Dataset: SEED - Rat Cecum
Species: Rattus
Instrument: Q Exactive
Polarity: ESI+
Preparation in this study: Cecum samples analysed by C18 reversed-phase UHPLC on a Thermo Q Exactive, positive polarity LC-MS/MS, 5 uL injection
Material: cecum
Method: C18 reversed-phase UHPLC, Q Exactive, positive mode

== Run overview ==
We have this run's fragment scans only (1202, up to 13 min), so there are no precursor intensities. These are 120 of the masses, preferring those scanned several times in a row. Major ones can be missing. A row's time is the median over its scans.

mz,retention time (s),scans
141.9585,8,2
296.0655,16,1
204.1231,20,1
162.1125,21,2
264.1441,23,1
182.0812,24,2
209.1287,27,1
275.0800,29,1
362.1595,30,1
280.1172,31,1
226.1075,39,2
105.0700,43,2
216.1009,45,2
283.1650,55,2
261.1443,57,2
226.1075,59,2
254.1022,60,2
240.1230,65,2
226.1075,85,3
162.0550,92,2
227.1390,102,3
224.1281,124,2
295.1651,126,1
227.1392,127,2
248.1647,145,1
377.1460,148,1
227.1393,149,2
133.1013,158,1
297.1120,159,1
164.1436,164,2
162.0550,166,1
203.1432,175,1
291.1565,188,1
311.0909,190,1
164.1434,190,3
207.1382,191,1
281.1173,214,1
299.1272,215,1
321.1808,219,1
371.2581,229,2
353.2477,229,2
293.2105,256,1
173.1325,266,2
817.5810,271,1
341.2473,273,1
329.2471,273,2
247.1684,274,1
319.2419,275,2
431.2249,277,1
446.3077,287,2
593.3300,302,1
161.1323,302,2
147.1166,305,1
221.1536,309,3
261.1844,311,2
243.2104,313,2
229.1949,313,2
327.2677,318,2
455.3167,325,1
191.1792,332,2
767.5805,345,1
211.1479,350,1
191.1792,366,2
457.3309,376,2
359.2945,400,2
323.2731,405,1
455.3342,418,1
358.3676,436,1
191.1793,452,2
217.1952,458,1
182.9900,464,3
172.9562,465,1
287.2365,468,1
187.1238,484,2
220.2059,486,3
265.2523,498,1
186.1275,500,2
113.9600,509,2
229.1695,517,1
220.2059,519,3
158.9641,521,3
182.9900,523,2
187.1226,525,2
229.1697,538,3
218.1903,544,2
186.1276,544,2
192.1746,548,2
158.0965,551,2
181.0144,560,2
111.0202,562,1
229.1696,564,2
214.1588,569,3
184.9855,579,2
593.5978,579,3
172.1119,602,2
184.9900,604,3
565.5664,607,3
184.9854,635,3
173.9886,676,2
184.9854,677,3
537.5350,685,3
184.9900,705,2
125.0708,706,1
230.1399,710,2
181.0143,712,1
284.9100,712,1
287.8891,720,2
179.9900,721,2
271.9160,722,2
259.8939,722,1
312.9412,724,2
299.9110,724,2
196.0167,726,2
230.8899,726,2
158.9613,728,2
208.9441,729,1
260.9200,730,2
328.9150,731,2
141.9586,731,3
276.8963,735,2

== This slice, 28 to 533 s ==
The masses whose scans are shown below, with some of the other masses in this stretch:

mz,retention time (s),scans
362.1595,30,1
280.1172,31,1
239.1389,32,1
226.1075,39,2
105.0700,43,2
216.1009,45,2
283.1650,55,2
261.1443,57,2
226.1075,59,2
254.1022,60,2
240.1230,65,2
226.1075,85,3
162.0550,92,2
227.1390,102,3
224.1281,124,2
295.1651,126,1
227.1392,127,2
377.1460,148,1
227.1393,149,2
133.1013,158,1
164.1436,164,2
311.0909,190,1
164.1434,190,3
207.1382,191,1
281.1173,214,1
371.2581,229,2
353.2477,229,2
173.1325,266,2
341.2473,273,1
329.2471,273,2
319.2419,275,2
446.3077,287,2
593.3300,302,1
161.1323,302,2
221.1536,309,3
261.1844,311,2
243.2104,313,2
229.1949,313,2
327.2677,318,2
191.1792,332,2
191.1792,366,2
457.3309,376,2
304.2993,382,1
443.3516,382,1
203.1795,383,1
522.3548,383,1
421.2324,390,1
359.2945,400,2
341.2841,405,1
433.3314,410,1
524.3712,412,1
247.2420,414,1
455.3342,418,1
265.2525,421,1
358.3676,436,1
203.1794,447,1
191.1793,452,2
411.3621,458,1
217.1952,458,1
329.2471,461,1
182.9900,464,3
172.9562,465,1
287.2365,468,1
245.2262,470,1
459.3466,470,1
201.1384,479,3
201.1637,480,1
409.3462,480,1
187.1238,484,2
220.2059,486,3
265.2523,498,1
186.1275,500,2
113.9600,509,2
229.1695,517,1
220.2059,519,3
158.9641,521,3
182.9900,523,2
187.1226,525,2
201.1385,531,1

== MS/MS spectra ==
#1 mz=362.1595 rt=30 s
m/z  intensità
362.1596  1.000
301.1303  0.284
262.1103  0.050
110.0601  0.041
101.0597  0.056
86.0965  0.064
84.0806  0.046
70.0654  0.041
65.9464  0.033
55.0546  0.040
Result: Fragments: 101.0597 C5H9O2+, 55.0546 C4H7+. Formula only (level 4): ion C19H24NO6+; adduct uncertain.

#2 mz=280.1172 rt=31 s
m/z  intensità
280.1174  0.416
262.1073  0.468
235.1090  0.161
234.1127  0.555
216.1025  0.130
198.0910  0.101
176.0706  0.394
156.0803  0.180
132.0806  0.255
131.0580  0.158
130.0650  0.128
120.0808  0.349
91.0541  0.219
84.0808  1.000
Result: Fragments: 234.1127 C13H16NO3+, 84.0808 C5H10N+. Composition C14H18NO5+; not identified further.

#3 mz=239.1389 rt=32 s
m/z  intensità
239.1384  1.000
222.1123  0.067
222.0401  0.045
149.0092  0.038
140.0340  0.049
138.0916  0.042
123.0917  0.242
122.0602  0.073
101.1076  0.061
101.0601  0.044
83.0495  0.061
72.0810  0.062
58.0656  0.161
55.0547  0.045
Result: Composition C12H19N2O3+; not identified further.

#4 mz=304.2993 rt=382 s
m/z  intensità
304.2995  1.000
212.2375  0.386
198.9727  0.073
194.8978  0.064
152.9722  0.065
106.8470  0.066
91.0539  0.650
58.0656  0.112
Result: Assigned product ions: 212.2375 C14H30N+, 91.0539 C7H7+. Benzododecinium, CCCCCCCCCCCC[N+](C)(C)Cc1ccccc1 or a close isomer (C21H38N, [M]+). Likely class: Benzene and substituted derivatives.

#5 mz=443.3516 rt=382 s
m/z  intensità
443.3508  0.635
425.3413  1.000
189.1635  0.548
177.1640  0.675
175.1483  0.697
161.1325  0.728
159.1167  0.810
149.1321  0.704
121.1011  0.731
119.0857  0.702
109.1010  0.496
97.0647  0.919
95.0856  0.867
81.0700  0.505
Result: Assigned product ions: 425.3413 C29H45O2+, 159.1167 C12H15+, 97.0647 C6H9O+, 95.0856 C7H11+. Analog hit: 22-Hydoxy-2-hopen-1-one | CC(C)(O)C1CCC2(C)C1CCC1(C)C2CCC2C3(C)C(=O)C=CC(C)(C)C3CCC21C | [M+H]+ | delta +1.9793 | +O -CH2. That gives C29H46O3 ([M+H]+). The scaffold is a hypothesis.

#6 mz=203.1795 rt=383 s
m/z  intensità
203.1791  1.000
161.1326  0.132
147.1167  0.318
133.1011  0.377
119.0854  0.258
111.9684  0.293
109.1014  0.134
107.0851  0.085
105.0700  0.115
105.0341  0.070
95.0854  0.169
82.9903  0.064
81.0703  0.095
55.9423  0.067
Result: Assigned ions: 147.1167 C11H15+, 133.1011 C10H13+, 119.0854 C9H11+. Composition C15H23+; not identified further.

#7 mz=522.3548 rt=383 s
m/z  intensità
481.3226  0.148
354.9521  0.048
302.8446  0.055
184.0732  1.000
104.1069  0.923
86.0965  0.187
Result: lysophosphatidylcholine; LPC 18:1; C26H52NO7P; [M+H]+. Double-bond position and branching are not determined.

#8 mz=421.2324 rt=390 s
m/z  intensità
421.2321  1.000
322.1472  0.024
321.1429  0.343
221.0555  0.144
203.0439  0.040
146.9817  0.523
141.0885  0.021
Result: C18H39NaO7P+; most likely C18H39O7P as [M+Na]+. No structure assigned. Likely class: Organic phosphoric acids and derivatives.
Possible structures for C18H39O7P [M+Na]+ (probability): 17% Tri(butoxyethyl)phosphate, CCCCOCCOP(=O)(OCCOCCCC)OCCOCCCC | 83% something else

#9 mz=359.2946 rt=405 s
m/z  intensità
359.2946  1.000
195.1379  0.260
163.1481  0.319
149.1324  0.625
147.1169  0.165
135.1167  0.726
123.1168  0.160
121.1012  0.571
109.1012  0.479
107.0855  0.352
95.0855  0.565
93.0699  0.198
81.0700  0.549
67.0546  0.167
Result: Assigned product ions: 149.1324 C11H17+, 135.1167 C10H15+, 121.1012 C9H13+. Level 2: Lithocholic acid | C24H40O3 | [M+H-H2O]+ | CC(CCC(=O)O)C1CCC2C3CCC4CC(O)CCC4(C)C3CCC12C. (Steroids and steroid derivatives)

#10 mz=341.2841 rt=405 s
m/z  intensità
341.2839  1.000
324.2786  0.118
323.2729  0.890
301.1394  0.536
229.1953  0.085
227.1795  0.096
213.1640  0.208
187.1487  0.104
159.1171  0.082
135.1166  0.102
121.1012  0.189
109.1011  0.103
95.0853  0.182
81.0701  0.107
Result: Assigned product ions: 323.2729 C24H35+, 213.1640 C16H21+, 121.1012 C9H13+. Composition C24H37O+; not identified further. Likely class: Steroids and steroid derivatives.
Possible structures (probability): 4% CC(CCC=O)C1CCC2C3CCC4CC(O)CCC4(C)C3=CCC12C as [M+H-H2O]+ | 3% CC(=O)CCCC1CCC2C3CC=C4CC(O)CCC4(C)C3CCC12C as [M+H-H2O]+ | 3% Lithocholic acid, CC(CCC(=O)O)C1CCC2C3CCC4CC(O)CCC4(C)C3CCC12C as [M+H-2H2O]+ | 90% something else

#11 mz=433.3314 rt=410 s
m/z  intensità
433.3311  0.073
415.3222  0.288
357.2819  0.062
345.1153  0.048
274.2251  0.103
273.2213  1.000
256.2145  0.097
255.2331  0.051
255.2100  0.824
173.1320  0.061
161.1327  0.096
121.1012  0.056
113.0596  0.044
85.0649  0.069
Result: Assigned product ions: 415.3222 C27H43O3+, 273.2213 C19H29O+, 255.2100 C19H27+. Composition C27H45O4+; not identified further.

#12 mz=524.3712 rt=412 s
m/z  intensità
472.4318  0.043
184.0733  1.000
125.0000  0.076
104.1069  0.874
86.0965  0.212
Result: Fragment formulas: 184.0733 C5H15NO4P+, 125.0000 C2H6O4P+, 104.1069 C5H14NO+, 86.0965 C5H12N+. Level 3: LPC 18:0 | C26H54NO7P | [M+H]+.

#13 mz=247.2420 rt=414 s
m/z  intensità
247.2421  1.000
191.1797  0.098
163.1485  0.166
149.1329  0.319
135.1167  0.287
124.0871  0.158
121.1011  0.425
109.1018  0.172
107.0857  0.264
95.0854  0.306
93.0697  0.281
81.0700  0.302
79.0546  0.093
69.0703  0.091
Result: Assigned product ions: 149.1329 C11H17+, 121.1011 C9H13+. Composition C18H31+; not identified further.

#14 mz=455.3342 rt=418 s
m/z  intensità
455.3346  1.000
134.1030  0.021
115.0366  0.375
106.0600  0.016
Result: Composition C24H48NaO6+; not identified further.

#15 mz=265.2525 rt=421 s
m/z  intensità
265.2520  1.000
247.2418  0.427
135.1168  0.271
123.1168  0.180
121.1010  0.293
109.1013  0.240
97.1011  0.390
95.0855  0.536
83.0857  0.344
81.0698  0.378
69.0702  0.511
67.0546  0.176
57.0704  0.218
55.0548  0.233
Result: Neutral losses: H2O (water) to 247.2418. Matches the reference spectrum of FA 18:1: C18H34O2, ion [M+H-H2O]+. The chain is known only by its carbons and double bonds. Compound class: fatty acid.

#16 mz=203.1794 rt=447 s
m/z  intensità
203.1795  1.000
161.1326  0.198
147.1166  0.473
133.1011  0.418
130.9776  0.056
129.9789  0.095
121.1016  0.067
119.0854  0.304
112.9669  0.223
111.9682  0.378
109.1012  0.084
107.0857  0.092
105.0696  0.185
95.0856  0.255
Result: Assigned product ions: 161.1326 C12H17+, 147.1166 C11H15+, 133.1011 C10H13+, 119.0854 C9H11+, 105.0696 C8H9+, 95.0856 C7H11+. Composition C15H23+; not identified further.

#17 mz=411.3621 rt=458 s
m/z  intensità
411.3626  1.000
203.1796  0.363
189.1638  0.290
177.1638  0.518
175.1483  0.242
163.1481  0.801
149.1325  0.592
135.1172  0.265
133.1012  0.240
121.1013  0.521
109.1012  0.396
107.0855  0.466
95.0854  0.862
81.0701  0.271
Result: Assigned ions: 163.1481 C12H19+, 95.0854 C7H11+. Composition C29H47O+; not identified further.

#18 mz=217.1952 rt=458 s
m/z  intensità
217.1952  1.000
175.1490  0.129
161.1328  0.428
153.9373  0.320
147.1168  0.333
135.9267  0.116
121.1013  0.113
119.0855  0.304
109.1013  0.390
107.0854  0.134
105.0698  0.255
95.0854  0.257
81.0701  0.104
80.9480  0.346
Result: Fragment formulas: 161.1328 C12H17+, 147.1168 C11H15+, 119.0855 C9H11+, 109.1013 C8H13+. Composition C16H25+; not identified further.

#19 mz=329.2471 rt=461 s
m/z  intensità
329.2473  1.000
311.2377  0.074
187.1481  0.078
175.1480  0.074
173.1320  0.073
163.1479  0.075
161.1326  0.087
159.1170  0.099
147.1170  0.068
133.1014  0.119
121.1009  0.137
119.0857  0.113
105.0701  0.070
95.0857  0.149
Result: Fragment formulas: 121.1009 C9H13+, 95.0857 C7H11+. Composition C22H33O2+; not identified further.

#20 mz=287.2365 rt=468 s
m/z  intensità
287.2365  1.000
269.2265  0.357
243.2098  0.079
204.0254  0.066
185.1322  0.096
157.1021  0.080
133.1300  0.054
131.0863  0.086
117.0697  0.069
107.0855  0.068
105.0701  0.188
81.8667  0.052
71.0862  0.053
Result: Assigned product ions: 269.2265 C20H29+, 243.2098 C18H27+, 185.1322 C14H17+, 157.1021 C12H13+, 131.0863 C10H11+, 105.0701 C8H9+. Composition C20H31O+; not identified further.

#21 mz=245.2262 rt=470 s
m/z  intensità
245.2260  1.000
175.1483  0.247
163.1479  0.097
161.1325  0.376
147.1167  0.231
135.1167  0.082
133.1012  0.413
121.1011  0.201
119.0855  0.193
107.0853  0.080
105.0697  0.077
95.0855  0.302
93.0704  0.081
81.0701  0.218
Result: Assigned product ions: 175.1483 C13H19+, 161.1325 C12H17+, 147.1167 C11H15+, 133.1012 C10H13+, 95.0855 C7H11+, 81.0701 C6H9+. Composition C18H29+; not identified further.

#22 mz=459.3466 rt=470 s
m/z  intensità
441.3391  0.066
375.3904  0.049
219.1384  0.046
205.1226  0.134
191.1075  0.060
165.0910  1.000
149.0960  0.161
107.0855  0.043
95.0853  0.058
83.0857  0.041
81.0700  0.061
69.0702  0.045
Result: Fragment formulas: 165.0910 C10H13O2+, 149.0960 C10H13O+. Composition C29H47O4+; not identified further. Likely class: Prenol lipids.

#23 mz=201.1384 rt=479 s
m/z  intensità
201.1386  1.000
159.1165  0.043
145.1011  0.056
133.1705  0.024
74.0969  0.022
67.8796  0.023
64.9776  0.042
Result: Fragments: 159.1165 C12H15+, 145.1011 C11H13+, 74.0969 C4H12N+. Composition C13H17N2+; not identified further.

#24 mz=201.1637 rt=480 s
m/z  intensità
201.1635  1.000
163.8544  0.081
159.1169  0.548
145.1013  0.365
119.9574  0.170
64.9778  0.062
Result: Fragment formulas: 159.1169 C12H15+, 145.1013 C11H13+. Composition C15H21+; not identified further.

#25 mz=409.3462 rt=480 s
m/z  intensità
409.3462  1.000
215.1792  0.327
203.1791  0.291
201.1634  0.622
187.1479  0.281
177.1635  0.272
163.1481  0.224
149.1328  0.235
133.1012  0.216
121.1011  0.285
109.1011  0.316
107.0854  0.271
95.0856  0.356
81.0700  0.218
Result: Fragment formulas: 201.1634 C15H21+, 95.0856 C7H11+. Level 3: related to the [M+H-H2O]+ ion of Betulin, C=C(C)C1CCC2(CO)CCC3(C)C(CCC4C5(C)CCC(O)C(C)(C)C5CCC43C)C12, with -CH4 (-16.0313 Da). Ion formula C29H45O+. The link is tentative.

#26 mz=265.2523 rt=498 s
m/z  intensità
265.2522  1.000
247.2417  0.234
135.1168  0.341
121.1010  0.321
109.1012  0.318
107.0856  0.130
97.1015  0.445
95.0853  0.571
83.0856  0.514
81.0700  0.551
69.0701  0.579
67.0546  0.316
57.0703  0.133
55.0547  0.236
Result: Fragment formulas: 95.0853 C7H11+, 69.0701 C5H9+. C18H34O2, seen as [M+H-H2O]+: FA 18:1. The chain is known only by its carbons and double bonds.

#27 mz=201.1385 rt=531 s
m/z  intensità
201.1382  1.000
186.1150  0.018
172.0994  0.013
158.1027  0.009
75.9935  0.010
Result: C13H17N2+; most likely C13H16N2 as [M+H]+. No structure assigned.
Possible structures for C13H16N2 [M+H]+ (probability): 11% 3-ethyl-2,4-dimethyl-5-(1H-pyrrol-2-ylmethylidene)pyrrole, CCC1=C(C)C(=Cc2ccc[nH]2)N=C1C | 4% 8-ethyl-2,4-dimethylquinolin-5-amine, CCc1ccc(N)c2c(C)cc(C)nc12 | 85% something else

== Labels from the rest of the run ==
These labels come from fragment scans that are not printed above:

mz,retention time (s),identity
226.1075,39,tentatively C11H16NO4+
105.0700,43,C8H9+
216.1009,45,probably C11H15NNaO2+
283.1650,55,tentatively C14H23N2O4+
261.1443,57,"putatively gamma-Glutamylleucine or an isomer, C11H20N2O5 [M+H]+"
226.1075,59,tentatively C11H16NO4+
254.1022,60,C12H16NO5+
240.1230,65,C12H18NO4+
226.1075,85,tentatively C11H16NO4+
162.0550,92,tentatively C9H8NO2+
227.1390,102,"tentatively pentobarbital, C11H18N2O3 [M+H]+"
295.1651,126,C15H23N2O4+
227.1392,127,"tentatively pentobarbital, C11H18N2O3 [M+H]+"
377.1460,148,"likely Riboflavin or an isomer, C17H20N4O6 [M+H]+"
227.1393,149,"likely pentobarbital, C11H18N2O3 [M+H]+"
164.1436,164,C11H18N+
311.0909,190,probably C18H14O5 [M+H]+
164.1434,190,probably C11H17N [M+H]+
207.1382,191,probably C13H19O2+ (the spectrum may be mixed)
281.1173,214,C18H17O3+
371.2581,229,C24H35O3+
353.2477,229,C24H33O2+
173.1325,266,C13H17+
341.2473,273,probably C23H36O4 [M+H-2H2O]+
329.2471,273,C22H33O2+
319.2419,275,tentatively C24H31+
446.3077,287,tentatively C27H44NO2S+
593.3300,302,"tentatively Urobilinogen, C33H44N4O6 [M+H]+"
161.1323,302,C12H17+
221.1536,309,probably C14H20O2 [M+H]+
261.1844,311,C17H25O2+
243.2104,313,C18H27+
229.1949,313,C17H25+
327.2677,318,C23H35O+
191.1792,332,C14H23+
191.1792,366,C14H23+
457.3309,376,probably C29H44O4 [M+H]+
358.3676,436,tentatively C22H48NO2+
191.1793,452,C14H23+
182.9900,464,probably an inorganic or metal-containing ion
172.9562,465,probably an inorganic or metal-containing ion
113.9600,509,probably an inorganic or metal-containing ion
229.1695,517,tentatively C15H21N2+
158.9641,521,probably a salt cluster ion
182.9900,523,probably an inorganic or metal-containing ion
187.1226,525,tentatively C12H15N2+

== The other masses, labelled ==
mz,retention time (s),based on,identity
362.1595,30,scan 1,C19H24NO6+
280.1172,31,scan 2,C14H18NO5+
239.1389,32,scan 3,C12H19N2O3+
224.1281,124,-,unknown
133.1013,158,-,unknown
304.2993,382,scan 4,"Benzododecinium or an isomer, C21H38N [M]+, usually a lab contaminant"
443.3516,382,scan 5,probably C29H46O3 [M+H]+
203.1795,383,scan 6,C15H23+
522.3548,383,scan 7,"LPC 18:1, C26H52NO7P [M+H]+"
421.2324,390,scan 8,probably C18H39O7P [M+Na]+
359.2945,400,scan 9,"putatively Lithocholic acid, C24H40O3 [M+H-H2O]+"
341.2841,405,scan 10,C24H37O+
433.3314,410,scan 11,C27H45O4+
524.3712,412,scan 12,"LPC 18:0, C26H54NO7P [M+H]+"
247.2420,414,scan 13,C18H31+
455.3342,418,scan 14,C24H48NaO6+
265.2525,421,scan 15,"putatively FA 18:1, C18H34O2 [M+H-H2O]+"
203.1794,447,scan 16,C15H23+
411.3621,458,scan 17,C29H47O+
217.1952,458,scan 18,C16H25+
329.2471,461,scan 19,C22H33O2+
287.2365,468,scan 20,C20H31O+
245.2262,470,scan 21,C18H29+
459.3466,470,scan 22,C29H47O4+
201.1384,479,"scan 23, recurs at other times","C13H17N2+ (perhaps background, or a peak's tail)"
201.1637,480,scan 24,C15H21+
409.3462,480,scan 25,C29H45O+
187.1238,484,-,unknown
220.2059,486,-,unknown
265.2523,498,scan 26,"putatively FA 18:1, C18H34O2 [M+H-H2O]+"
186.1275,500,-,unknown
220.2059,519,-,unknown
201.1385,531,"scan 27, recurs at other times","probably C13H16N2 [M+H]+ (perhaps background, or a peak's tail)"